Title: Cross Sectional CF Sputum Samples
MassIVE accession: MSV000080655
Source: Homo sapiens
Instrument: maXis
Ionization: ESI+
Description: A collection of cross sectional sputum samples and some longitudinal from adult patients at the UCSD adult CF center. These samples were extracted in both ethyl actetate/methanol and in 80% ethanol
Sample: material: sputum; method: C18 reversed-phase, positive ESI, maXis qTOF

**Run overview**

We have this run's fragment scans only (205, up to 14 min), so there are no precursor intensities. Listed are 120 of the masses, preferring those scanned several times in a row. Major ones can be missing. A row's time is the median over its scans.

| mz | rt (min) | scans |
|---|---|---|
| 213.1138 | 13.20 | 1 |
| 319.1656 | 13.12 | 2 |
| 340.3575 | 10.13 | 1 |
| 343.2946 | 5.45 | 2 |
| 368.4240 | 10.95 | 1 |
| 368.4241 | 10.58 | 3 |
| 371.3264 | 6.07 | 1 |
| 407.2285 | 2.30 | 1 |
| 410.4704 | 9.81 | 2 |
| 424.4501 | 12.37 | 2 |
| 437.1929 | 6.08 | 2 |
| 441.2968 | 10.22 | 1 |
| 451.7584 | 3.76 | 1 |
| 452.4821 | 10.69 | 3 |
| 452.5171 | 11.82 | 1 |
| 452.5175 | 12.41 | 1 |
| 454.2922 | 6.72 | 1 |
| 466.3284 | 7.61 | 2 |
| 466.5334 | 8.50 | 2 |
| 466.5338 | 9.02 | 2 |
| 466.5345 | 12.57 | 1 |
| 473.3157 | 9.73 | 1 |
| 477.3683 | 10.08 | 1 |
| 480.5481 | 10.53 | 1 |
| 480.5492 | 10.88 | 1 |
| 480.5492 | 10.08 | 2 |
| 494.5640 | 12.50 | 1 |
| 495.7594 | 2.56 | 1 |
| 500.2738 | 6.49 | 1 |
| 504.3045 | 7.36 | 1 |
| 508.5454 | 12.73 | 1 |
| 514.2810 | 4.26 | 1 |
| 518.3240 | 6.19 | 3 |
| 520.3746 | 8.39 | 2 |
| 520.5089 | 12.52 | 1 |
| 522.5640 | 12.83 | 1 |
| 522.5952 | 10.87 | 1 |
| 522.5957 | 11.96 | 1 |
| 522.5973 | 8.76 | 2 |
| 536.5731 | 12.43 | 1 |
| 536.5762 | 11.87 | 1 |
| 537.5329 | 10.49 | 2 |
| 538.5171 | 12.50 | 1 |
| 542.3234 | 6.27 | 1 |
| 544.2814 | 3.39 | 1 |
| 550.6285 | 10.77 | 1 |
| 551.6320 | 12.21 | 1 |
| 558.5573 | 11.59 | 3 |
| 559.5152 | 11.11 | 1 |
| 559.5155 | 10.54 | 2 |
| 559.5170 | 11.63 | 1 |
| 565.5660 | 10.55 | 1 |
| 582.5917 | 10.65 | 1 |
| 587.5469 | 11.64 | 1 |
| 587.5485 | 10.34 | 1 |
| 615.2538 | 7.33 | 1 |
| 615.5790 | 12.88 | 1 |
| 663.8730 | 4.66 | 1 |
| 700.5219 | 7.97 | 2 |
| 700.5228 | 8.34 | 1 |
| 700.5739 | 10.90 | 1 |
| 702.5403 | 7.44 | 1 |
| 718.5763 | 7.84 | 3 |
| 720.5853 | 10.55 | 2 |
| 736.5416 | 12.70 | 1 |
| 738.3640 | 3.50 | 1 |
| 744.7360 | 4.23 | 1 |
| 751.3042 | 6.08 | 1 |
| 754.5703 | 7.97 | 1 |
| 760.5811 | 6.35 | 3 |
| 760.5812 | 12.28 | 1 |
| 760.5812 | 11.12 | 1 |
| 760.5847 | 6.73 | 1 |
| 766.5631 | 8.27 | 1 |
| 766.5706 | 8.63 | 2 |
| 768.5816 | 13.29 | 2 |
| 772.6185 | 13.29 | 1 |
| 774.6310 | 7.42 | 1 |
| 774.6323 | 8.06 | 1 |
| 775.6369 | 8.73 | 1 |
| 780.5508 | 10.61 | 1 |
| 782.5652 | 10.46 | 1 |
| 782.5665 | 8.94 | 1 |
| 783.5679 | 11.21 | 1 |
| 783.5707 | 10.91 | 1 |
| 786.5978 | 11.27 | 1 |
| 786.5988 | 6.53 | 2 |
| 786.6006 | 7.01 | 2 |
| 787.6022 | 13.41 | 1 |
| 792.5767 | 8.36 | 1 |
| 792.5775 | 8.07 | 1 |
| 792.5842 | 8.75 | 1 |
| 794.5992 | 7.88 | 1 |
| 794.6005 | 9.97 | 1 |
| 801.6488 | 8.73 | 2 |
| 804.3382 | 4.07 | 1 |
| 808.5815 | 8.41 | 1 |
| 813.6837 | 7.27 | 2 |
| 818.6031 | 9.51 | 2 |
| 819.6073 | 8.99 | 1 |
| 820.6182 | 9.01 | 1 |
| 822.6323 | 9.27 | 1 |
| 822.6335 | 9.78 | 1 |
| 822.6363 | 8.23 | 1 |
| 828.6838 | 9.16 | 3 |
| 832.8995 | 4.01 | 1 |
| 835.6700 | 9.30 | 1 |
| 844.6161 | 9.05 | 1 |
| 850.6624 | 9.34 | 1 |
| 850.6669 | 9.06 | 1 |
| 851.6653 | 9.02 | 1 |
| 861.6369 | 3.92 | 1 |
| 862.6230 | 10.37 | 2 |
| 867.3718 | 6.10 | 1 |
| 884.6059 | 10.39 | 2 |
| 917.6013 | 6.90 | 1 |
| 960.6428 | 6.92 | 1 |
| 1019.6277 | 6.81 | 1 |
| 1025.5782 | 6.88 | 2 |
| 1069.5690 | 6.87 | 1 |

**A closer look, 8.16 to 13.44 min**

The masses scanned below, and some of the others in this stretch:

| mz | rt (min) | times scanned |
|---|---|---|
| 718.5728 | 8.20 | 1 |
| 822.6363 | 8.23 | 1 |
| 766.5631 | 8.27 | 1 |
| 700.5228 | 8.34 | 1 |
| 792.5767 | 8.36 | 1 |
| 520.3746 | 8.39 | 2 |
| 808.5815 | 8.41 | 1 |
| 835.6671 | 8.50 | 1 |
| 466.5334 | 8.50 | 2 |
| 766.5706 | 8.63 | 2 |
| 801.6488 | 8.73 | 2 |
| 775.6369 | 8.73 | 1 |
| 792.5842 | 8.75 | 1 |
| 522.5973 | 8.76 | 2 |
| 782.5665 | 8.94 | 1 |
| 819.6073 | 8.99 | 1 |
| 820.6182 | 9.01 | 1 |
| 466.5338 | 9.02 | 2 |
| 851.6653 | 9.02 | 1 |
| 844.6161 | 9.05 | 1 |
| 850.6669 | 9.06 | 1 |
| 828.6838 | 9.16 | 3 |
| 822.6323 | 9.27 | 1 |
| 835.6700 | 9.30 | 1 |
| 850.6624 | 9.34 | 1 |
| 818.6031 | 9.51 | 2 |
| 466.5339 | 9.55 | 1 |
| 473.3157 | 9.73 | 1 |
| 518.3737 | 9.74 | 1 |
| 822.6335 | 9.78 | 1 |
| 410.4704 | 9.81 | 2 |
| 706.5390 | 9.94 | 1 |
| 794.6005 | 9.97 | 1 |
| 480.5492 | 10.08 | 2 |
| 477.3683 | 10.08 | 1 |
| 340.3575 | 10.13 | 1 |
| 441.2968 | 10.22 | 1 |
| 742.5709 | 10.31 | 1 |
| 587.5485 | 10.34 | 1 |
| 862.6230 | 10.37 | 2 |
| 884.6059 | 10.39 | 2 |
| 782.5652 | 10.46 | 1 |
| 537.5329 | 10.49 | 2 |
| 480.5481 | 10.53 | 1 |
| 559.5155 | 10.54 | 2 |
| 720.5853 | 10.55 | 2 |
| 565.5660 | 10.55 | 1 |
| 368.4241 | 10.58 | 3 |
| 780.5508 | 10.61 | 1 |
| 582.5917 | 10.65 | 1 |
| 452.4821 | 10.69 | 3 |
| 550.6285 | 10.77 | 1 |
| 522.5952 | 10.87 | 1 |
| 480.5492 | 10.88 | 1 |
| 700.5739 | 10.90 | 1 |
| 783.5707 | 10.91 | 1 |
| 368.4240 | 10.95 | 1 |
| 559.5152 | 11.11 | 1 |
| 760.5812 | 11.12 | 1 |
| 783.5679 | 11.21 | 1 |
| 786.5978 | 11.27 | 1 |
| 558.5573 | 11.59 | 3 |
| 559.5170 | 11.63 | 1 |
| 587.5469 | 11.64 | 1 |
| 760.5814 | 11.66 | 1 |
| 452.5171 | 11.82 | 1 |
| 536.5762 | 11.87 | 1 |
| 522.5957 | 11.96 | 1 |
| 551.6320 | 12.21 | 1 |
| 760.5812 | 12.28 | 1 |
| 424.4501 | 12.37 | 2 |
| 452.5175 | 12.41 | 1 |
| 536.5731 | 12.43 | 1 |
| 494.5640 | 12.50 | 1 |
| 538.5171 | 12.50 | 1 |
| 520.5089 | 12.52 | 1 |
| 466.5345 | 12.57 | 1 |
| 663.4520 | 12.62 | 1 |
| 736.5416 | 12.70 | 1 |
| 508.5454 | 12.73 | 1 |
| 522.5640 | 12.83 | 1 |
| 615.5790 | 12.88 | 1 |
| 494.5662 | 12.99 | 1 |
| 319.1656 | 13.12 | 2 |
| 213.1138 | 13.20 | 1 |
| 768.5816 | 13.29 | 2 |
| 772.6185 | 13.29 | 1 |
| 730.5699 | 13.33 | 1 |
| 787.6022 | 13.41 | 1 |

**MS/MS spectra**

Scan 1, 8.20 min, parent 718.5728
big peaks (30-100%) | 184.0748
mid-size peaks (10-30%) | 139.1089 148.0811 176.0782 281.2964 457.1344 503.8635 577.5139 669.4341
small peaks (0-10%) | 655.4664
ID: Probably PC O-32:1, C40H80NO7P, as [M+H]+. (p = 0.75)

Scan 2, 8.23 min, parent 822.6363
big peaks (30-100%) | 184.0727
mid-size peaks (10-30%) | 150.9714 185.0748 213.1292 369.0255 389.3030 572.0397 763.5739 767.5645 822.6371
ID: Probably PC O-40:5, C48H88NO7P, as [M+H]+.

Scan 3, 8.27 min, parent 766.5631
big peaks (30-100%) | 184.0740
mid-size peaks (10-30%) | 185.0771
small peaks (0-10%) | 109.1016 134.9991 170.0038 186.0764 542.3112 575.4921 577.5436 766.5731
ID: Best ion formula, uncertain: C40H81NO10P+. A better scan would help confirm this. (p = 0.72).
Fragment ions: 109.1016 = C8H13+; 542.3112 = C24H49NO10P+

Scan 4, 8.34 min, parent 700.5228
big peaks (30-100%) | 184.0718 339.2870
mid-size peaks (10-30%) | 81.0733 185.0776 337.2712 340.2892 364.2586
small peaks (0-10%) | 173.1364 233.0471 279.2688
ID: Best ion formula, uncertain: C39H75NO7P+. A better scan would help confirm this. (p = 0.64).
Fragment ions: 279.2688 = C19H35O+; 337.2712 = C21H37O3+; 339.2870 = C21H39O3+; 364.2586 = C18H39NO4P+

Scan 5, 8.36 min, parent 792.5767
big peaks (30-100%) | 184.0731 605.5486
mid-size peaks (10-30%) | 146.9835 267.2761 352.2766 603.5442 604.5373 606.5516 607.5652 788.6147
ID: Likely formula C42H82NO10P ([M+H]+, ion C42H83NO10P+). (p = 0.90). Class: Glycerophospholipids.
Fragment ions: 146.9835 = C4H4O4P+; 603.5442 = C36H76O4P+; 605.5486 = C39H73O4+; 607.5652 = C39H75O4+

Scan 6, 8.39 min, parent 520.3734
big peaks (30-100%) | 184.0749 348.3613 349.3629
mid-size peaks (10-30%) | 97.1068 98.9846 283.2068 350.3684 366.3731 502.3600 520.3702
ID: A weak lead: LPE O-22:2, C27H54NO6P, [M+H]+. A better scan would help confirm this. (p = 0.54).
Fragment ions: 98.9846 = H4O4P+; 283.2068 = C20H27O+; 348.3613 = C24H46N+; 366.3731 = C24H48NO+; 520.3702 = C27H55NO6P+ precursor

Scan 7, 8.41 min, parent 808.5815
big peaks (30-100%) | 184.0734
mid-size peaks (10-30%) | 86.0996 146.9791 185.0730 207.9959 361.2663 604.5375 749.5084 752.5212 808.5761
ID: Probably PC 38:5, C46H82NO8P, as [M+H]+. (p = 0.75).
Fragment ions: 749.5084 = C43H74O8P+ loss of C3H9N; 752.5212 = C42H75NO8P+ loss of C4H8; 808.5761 = C46H83NO8P+ precursor

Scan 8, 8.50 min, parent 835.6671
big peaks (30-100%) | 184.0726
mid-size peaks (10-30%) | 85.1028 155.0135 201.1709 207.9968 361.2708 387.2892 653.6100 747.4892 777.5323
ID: A weak lead: SM 44:4;O3, C49H93N2O7P, [M+H-H2O]+.

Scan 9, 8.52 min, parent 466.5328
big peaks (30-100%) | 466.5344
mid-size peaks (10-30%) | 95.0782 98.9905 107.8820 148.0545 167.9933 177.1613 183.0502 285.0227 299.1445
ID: Best ion formula, uncertain: C32H68N+. A better scan would help confirm this. Some main peaks are unassigned, so the spectrum may be mixed.

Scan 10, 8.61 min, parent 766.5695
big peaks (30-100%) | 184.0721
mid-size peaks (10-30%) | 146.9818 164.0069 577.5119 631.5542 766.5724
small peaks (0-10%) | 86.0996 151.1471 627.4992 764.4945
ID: Best ion formula, uncertain: C44H81NO7P+. (p = 0.75). Class: Glycerophospholipids.
Fragment ions: 151.1471 = C11H19+; 766.5724 = C44H81NO7P+ precursor

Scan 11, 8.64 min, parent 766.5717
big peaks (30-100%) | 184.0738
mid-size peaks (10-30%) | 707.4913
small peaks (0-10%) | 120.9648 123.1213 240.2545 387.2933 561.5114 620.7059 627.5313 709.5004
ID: Lipid: PC O-36:5 (C44H80NO7P, [M+H]+).
Fragment ions: 627.5313 = C41H71O4+

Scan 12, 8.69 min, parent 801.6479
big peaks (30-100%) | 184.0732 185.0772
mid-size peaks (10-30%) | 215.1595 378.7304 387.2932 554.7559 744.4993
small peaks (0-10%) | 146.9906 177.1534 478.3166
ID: Best ion formula, uncertain: C45H90N2O7P+. (p = 0.83)

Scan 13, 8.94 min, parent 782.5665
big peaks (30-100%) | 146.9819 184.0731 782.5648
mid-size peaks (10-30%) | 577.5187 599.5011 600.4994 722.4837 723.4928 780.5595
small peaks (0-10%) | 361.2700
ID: Composition C42H82NNaO8P+; not identified further. (p = 1.00). Class: Glycerophospholipids.
Fragment ions: 146.9819 = C2H5NaO4P+; 361.2700 = C21H38NaO3+; 723.4928 = C39H73NaO8P+ loss of C3H9N

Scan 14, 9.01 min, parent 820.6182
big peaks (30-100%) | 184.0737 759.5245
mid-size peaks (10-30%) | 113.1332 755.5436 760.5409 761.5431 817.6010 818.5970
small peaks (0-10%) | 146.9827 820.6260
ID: Probably PC O-40:6, C48H86NO7P, as [M+H]+. A better scan would help confirm this. (p = 0.80).
Fragment ions: 113.1332 = C8H17+; 760.5409 = C45H77O7P+•; 761.5431 = C45H78O7P+ loss of C3H9N; 820.6260 = C48H87NO7P+ precursor

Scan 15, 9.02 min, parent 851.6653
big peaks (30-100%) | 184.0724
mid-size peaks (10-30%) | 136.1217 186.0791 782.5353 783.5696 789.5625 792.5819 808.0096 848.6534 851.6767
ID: Best ion formula, uncertain: C50H93NO7P+. The selected precursor is its M+1 isotope peak.

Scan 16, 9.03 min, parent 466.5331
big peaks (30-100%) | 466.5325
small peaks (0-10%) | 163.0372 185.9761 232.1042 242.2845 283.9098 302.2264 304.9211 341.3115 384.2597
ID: Best ion formula, uncertain: C32H68N+.

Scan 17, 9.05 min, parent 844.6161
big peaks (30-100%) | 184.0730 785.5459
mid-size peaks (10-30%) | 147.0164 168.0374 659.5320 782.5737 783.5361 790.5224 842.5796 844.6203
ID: Best ion formula, uncertain: C48H88NNaO7P+. This ion alone may not settle the call.

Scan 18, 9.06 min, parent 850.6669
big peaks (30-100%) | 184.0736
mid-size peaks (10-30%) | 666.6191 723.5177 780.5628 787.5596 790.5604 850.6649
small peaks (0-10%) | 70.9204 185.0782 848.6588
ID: [M+H]+ of PC O-42:5, C50H92NO7P (rule-based lipid annotation).
Fragment ions: 666.6191 = C45H80NO2+; 723.5177 = C41H74NO7P+•

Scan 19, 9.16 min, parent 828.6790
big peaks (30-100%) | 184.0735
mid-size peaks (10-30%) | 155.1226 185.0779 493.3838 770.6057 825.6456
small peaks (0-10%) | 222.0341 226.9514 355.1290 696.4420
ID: Probably PC O-40:2, C48H94NO7P, as [M+H]+. A better scan would help confirm this. (p = 0.70).
Fragment ions: 770.6057 = C44H85NO7P+ loss of C4H10

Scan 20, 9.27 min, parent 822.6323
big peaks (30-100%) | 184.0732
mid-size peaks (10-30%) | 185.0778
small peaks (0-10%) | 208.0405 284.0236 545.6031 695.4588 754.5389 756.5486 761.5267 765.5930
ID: A weak lead: PC O-40:5, C48H88NO7P, [M+H]+. A better scan would help confirm this. (p = 0.69).
Fragment ions: 545.6031 = C39H77+

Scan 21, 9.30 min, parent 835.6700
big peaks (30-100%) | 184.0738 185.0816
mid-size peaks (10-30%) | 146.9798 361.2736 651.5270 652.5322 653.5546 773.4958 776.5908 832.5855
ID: A weak lead: SM 44:4;O3, C49H93N2O7P, [M+H-H2O]+.

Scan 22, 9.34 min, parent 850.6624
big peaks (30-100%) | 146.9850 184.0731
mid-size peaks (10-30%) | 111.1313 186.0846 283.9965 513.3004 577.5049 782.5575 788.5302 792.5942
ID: Best ion formula, uncertain: C50H93NO7P+. A better scan would help confirm this.

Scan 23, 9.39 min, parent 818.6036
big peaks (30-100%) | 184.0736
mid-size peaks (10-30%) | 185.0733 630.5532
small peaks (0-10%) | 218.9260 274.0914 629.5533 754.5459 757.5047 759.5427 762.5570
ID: [M+H]+ of PC O-40:7, C48H84NO7P (rule-based lipid annotation).

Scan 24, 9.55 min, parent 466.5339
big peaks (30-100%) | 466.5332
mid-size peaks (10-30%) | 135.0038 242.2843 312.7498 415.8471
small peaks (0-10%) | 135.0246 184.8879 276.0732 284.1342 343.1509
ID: Best ion formula, uncertain: C32H68N+.

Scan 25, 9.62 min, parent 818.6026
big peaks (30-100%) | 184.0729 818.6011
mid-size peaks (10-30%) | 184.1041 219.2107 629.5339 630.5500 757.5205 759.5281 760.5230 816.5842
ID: Best ion formula, uncertain: C48H85NO7P+. A better scan would help confirm this. (p = 0.71).
Fragment ions: 219.2107 = C16H27+; 759.5281 = C45H76O7P+ loss of C3H9N; 760.5230 = C44H75NO7P+ loss of C4H10; 818.6011 = C48H85NO7P+ precursor

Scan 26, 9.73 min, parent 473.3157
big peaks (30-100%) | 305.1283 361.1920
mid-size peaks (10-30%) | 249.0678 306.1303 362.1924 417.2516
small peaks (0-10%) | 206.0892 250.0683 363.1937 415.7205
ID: Best ion formula, uncertain: C31H41N2O2+. This ion alone may not settle the call. (p = 0.50).
Fragment ions: 305.1283 = C19H17N2O2+; 361.1920 = C23H25N2O2+; 417.2516 = C27H33N2O2+ loss of C4H8

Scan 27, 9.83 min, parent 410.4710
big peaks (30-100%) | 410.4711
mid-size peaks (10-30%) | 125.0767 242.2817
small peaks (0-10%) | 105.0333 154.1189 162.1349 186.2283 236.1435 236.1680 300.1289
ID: Best ion formula, uncertain: C28H60N+.

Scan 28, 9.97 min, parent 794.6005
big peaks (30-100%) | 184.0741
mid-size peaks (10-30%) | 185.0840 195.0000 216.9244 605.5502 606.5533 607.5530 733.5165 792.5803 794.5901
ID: A weak lead: PC O-38:5, C46H84NO7P, [M+H]+. A better scan would help confirm this. (p = 0.58).
Fragment ions: 185.0840 = C12H11NO+•; 605.5502 = C39H73O4+

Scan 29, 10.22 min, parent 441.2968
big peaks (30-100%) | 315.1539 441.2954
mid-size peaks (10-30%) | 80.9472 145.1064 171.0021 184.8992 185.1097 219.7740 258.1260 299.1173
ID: Best ion formula, uncertain: C26H42NaO4+. Some main peaks are unassigned, so the spectrum may be mixed.

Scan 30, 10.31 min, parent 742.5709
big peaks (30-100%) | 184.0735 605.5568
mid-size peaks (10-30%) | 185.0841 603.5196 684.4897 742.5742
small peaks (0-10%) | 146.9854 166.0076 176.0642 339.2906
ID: A weak lead: PC O-34:3, C42H80NO7P, [M+H]+. A better scan would help confirm this. (p = 0.68).
Fragment ions: 185.0841 = C12H11NO+•; 339.2906 = C21H39O3+; 742.5742 = C42H81NO7P+ precursor

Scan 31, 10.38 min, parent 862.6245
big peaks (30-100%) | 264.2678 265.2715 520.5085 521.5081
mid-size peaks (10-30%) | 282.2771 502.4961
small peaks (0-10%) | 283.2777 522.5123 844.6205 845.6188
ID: Tentative: Hex2Cer 18:1;O2/16:0 (C46H87NO13, [M+H]+).
Fragment ions: 264.2678 = C18H34N+; 282.2771 = C18H36NO+; 502.4961 = C34H64NO+; 520.5085 = C34H66NO2+

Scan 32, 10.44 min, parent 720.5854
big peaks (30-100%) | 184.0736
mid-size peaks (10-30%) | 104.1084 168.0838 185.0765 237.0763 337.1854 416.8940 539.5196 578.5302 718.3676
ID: [M+H]+ of PC O-32:0, C40H82NO7P (rule-based lipid annotation).
Fragment ions: 539.5196 = C38H67O+; 578.5302 = C33H73NO4P+

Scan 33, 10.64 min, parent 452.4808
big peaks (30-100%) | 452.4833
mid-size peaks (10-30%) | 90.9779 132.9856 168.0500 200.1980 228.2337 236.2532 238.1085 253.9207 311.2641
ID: Best ion formula, uncertain: C30H62NO+. A better scan would help confirm this.

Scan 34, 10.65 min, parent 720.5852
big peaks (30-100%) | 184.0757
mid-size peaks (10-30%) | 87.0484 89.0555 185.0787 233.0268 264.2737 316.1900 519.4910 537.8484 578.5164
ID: Best ion formula, uncertain: C40H83NO7P+. A better scan would help confirm this.

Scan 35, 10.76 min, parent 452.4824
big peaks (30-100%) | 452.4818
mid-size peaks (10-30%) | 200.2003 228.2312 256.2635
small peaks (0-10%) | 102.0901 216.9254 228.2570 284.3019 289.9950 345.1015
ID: Best ion formula, uncertain: C30H62NO+.

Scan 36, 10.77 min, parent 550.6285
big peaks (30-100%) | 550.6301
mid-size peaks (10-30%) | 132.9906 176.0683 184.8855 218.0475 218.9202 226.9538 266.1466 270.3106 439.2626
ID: Best ion formula, uncertain: C38H80N+. Some main peaks are unassigned, so the spectrum may be mixed.

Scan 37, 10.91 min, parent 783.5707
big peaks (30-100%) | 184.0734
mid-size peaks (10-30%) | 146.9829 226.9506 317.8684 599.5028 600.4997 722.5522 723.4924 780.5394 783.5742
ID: A weak lead: PC 36:4, C44H80NO8P, [M+H]+. The selected precursor is its M+1 isotope peak. (p = 0.52)

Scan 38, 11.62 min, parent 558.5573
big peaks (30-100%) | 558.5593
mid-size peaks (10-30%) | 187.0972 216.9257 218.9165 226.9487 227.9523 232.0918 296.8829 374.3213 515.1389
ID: Best ion formula, uncertain: C36H73NNaO+. This ion alone may not settle the call. Some main peaks are unassigned, so the spectrum may be mixed.

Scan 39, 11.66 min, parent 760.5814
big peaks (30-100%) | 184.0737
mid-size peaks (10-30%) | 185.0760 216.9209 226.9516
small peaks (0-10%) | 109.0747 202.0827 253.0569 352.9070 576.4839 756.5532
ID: [M+H]+ of PC 34:1, C42H82NO8P. (p = 1.00).
Fragment ions: 202.0827 = C5H17NO5P+

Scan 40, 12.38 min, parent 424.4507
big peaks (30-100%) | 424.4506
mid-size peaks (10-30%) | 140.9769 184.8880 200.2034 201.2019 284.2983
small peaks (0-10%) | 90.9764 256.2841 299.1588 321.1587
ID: Best ion formula, uncertain: C28H58NO+. A better scan would help confirm this.

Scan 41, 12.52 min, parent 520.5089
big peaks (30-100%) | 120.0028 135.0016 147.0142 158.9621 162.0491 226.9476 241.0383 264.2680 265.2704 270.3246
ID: Lipid: Cer 18:1;O2/16:0 (C34H67NO3, [M+H-H2O]+).
Fragment ions: 264.2680 = C18H34N+

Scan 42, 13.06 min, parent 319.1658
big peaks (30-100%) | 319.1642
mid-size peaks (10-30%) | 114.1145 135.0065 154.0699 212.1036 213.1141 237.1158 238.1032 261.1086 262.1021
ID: Best ion formula, uncertain: C18H19N6+.

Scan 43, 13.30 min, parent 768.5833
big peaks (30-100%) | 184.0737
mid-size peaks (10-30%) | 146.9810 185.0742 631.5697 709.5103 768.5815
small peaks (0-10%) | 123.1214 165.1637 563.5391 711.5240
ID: Best ion formula, uncertain: C44H83NO7P+. A better scan would help confirm this. (p = 0.76).
Fragment ions: 165.1637 = C12H21+; 563.5391 = C37H71O3+; 631.5697 = C41H75O4+; 768.5815 = C44H83NO7P+ precursor

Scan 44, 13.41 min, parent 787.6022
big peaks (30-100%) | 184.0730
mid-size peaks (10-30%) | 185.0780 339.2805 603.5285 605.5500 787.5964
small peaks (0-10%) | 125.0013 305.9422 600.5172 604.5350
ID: Best ion formula, uncertain: C44H85NO8P+. The selected precursor is its M+1 isotope peak. (p = 0.58)

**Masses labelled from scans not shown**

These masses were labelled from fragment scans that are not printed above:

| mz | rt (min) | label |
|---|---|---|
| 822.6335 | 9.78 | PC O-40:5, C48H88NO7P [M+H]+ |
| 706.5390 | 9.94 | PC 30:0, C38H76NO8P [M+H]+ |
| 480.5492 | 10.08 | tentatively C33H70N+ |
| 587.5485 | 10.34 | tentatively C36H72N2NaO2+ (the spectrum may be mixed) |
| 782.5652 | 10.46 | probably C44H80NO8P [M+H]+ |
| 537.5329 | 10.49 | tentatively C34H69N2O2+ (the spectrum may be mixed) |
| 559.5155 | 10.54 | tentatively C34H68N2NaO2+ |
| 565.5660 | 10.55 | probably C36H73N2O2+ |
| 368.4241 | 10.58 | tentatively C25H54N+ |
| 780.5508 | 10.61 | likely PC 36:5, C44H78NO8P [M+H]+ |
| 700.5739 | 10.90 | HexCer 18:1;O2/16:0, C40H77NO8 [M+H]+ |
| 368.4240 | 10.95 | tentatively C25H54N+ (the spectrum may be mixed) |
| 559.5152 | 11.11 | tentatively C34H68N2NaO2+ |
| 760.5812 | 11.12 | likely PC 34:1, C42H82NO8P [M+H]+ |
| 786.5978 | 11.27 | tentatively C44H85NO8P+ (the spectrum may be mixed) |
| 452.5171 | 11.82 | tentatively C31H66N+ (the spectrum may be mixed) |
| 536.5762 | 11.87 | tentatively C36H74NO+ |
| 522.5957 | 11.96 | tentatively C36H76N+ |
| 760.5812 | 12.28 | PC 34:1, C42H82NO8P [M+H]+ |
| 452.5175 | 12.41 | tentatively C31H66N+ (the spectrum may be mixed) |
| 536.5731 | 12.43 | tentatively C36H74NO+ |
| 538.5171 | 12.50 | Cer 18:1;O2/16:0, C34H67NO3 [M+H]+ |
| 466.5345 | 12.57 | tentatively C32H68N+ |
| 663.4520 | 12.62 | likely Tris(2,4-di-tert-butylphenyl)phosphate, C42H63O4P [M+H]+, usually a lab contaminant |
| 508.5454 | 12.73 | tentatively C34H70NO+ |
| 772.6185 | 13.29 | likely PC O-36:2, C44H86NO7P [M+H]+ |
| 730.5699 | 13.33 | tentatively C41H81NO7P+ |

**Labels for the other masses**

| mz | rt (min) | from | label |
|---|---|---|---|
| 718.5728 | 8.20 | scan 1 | likely PC O-32:1, C40H80NO7P [M+H]+ |
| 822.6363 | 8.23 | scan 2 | likely PC O-40:5, C48H88NO7P [M+H]+ |
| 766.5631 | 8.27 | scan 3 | tentatively C40H81NO10P+ |
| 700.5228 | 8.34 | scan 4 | tentatively C39H75NO7P+ |
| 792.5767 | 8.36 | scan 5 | probably C42H82NO10P [M+H]+ |
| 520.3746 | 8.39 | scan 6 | tentatively LPE O-22:2, C27H54NO6P [M+H]+ |
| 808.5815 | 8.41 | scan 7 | likely PC 38:5, C46H82NO8P [M+H]+ |
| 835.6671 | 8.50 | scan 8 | tentatively SM 44:4;O3, C49H93N2O7P [M+H-H2O]+ |
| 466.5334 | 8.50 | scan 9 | tentatively C32H68N+ (the spectrum may be mixed) |
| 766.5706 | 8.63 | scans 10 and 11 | PC O-36:5, C44H80NO7P [M+H]+ |
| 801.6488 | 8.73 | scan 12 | tentatively C45H90N2O7P+ |
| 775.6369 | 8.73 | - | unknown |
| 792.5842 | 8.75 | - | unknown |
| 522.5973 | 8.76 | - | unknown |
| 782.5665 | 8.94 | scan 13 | C42H82NNaO8P+ |
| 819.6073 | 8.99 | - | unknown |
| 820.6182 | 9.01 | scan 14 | likely PC O-40:6, C48H86NO7P [M+H]+ |
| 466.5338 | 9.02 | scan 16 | tentatively C32H68N+ |
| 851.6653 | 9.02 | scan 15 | perhaps an isotope peak of C50H93NO7P+ |
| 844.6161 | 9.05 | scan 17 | tentatively C48H88NNaO7P+ |
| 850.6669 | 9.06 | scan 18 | PC O-42:5, C50H92NO7P [M+H]+ |
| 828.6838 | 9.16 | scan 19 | likely PC O-40:2, C48H94NO7P [M+H]+ |
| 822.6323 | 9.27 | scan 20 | tentatively PC O-40:5, C48H88NO7P [M+H]+ |
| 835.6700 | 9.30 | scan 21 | tentatively SM 44:4;O3, C49H93N2O7P [M+H-H2O]+ |
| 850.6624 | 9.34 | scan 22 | tentatively C50H93NO7P+ |
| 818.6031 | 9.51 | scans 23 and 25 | PC O-40:7, C48H84NO7P [M+H]+ |
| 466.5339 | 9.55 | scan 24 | tentatively C32H68N+ |
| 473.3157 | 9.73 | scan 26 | tentatively C31H41N2O2+ |
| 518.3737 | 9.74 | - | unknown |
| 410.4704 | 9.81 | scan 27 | tentatively C28H60N+ |
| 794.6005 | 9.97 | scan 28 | tentatively PC O-38:5, C46H84NO7P [M+H]+ |
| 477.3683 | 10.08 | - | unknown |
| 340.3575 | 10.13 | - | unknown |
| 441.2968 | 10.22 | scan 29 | tentatively C26H42NaO4+ (the spectrum may be mixed) |
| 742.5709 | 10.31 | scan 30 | tentatively PC O-34:3, C42H80NO7P [M+H]+ |
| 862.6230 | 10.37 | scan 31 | tentatively Hex2Cer 18:1;O2/16:0 or an isomer, C46H87NO13 [M+H]+ |
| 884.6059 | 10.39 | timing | probably [M+Na]+ of the molecule that gives 862.6230 (tentatively Hex2Cer 18:1;O2/16:0 or an isomer) |
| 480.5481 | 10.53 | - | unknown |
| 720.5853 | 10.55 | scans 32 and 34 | PC O-32:0, C40H82NO7P [M+H]+ |
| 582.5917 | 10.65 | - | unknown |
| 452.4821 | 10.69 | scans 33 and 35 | tentatively C30H62NO+ |
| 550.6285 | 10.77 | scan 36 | tentatively C38H80N+ (the spectrum may be mixed) |
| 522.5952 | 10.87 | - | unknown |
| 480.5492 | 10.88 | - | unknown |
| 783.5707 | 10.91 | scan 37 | perhaps an isotope peak of C44H81NO8P+ |
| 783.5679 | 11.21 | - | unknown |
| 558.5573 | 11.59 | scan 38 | tentatively C36H73NNaO+ (the spectrum may be mixed) |
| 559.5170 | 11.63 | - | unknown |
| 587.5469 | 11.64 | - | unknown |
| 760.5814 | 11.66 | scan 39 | PC 34:1, C42H82NO8P [M+H]+ |
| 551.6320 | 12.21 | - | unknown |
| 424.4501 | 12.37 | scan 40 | tentatively C28H58NO+ |
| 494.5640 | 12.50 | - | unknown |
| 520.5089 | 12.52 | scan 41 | Cer 18:1;O2/16:0, C34H67NO3 [M+H-H2O]+ |
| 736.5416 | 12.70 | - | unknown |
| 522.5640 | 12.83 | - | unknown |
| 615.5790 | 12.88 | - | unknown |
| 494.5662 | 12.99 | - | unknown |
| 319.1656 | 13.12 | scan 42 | tentatively C18H19N6+ |
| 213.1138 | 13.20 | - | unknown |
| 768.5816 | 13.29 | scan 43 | tentatively C44H83NO7P+ |
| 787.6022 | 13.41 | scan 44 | perhaps an isotope peak of C44H85NO8P+ |

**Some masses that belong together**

- At 10.37 min, 2 masses probably come from one molecule, tentatively Hex2Cer 18:1;O2/16:0 or an isomer (C46H87NO13): 862.6230 [M+H]+ and 884.6059 [M+Na]+.